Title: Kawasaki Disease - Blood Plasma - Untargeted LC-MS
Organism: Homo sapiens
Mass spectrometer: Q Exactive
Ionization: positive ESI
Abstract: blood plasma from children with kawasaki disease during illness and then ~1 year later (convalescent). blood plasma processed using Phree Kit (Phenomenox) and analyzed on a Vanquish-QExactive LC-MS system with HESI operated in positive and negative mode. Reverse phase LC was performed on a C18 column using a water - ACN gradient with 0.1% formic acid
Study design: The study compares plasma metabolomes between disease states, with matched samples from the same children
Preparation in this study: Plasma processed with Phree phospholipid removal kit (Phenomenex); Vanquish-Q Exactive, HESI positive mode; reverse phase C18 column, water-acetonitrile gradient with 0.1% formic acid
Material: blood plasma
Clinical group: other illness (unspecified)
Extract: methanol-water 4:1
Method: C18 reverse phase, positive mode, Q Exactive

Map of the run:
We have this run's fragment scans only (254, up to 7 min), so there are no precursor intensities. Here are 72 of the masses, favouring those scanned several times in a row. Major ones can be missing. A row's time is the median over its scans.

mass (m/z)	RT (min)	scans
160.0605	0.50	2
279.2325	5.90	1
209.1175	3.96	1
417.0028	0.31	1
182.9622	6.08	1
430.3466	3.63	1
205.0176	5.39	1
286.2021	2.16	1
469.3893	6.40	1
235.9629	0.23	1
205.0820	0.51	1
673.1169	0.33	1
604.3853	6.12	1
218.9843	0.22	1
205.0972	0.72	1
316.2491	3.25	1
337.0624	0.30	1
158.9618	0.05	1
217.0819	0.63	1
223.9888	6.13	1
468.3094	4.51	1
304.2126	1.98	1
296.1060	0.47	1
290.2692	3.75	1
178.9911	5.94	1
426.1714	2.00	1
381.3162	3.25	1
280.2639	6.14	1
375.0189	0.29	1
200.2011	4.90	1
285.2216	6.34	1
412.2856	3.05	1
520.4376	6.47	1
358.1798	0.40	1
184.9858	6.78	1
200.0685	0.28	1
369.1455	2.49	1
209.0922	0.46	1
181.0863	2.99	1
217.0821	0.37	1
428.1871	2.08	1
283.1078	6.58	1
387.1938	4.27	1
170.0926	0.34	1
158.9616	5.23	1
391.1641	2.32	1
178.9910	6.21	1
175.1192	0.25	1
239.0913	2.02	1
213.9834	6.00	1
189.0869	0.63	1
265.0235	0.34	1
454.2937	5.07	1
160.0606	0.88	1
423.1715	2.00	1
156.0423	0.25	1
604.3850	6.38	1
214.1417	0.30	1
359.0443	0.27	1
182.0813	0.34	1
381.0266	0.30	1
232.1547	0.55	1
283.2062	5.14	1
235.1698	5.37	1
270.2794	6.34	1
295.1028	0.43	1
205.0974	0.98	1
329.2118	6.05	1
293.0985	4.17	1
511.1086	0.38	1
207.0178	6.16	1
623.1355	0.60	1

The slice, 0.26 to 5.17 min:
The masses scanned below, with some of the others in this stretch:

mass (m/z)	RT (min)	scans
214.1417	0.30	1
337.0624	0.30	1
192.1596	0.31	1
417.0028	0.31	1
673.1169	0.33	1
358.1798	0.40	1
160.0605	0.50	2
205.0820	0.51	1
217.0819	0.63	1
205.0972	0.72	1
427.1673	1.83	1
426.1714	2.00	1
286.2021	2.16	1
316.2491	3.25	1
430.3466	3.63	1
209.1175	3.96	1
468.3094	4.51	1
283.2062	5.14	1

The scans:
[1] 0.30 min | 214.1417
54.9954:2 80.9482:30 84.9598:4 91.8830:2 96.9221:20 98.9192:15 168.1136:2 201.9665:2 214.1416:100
Composition C9H21NNaO3+; not identified further. Another ion of the same compound would help confirm this.

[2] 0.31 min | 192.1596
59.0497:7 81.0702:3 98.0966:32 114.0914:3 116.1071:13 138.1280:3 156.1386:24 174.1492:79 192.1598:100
[M+H]+ of Triisopropanolamine (C9H21NO3); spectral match. CC(O)CN(CC(C)O)CC(C)O.
Assigned peaks: 192.1598 C9H22NO3+ precursor | 174.1492 C9H20NO2+ | 156.1386 C9H18NO+ | 138.1280 C9H16N+ | 116.1071 C6H14NO+ | 114.0914 C6H12NO+ | 98.0966 C6H12N+ | 81.0702 C6H9+ | 59.0497 C3H7O+

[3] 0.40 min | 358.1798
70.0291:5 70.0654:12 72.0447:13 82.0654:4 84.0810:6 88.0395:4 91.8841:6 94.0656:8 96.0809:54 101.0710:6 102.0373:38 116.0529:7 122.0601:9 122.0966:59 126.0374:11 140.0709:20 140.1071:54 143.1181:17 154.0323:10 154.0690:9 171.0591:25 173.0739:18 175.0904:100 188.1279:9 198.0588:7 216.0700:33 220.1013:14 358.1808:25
C16H28N3O4S+; most likely C16H27N3O4S as [M+H]+. No structure assigned.
Candidates for C16H27N3O4S [M+H]+, with the chance of each: CC(O)CC1N=C(C(=O)O)C(SC2CNC(C(=O)N(C)C)C2)C1C (in silico) (0.18) | not listed (0.82)
Assigned peaks: 358.1808 C16H28N3O4S+ precursor | 220.1013 C9H18NO3S+ | 216.0700 C9H14NO3S+ | 198.0588 C9H12NO2S+ | 188.1279 C9H18NO3+ | 175.0904 C7H15N2OS+ | 173.0739 C7H13N2OS+ | 171.0591 C7H11N2OS+ | 154.0690 C8H12NS+ | 154.0323 C7H8NOS+ | 143.1181 C7H15N2O+ | 140.1071 C8H14NO+ | 140.0709 C7H10NO2+ | 126.0374 C6H8NS+ | 122.0966 C8H12N+ | 122.0601 C7H8NO+ | 116.0529 C5H10NS+ | 102.0373 C4H8NS+ | 101.0710 C4H9N2O+ | 96.0809 C6H10N+ | 94.0656 C6H8N+ | 88.0395 C3H6NO2+ | 84.0810 C5H10N+ | 82.0654 C5H8N+ | 72.0447 C3H6NO+ | 70.0654 C4H8N+ | 70.0291 C3H4NO+

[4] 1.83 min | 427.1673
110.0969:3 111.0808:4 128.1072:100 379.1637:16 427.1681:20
Neutral losses: CH4S to 379.1637. Low-mass fragments fit 128.1072 C7H14NO+.

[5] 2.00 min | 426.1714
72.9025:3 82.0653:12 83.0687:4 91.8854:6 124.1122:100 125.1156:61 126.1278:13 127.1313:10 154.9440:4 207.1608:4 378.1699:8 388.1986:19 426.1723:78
Low-mass fragments fit 126.1278 C8H16N+, 124.1122 C8H14N+, 82.0653 C5H8N+.

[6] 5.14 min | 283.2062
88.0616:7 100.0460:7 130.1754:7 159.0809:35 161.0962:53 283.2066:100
C20H27O+; most likely C20H26O as [M+H]+. No structure assigned.
Candidates, with the chance of each: C=CC1CCC2C3CCc4cc(O)ccc4C3CCC12C as [M+H]+ (0.15) | CCC1CC2(C)C(O)CCC2C2CCc3cc(O)ccc3C12 as [M+H-H2O]+ (0.08) | C=C1CCC2C3CCc4cc(O)c(C)cc4C3CCC12C as [M+H]+ (0.07) | not listed (0.70)
Assigned peaks: 283.2066 C20H27O+ precursor | 161.0962 C11H13O+ | 159.0809 C11H11O+

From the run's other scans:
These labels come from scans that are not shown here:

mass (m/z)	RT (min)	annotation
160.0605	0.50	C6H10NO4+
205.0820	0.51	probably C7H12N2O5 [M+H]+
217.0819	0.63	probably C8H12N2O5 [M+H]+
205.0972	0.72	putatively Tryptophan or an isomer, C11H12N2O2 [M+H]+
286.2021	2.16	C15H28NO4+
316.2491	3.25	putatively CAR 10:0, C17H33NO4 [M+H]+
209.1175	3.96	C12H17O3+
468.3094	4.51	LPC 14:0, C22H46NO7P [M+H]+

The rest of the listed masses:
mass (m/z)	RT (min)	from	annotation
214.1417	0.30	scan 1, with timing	probably [M+Na]+ of the molecule that gives 192.1596 (putatively Triisopropanolamine), usually a lab contaminant
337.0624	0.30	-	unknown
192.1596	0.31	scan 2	putatively Triisopropanolamine, C9H21NO3 [M+H]+, usually a lab contaminant
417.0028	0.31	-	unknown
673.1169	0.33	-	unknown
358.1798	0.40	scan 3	probably C16H27N3O4S [M+H]+
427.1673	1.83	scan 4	unknown
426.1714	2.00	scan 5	unknown
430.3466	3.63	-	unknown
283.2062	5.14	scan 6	probably C20H26O [M+H]+

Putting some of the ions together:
- At 0.31 min, 2 masses probably come from one molecule, putatively Triisopropanolamine (C9H21NO3), usually a lab contaminant: 192.1596 [M+H]+ and 214.1417 [M+Na]+.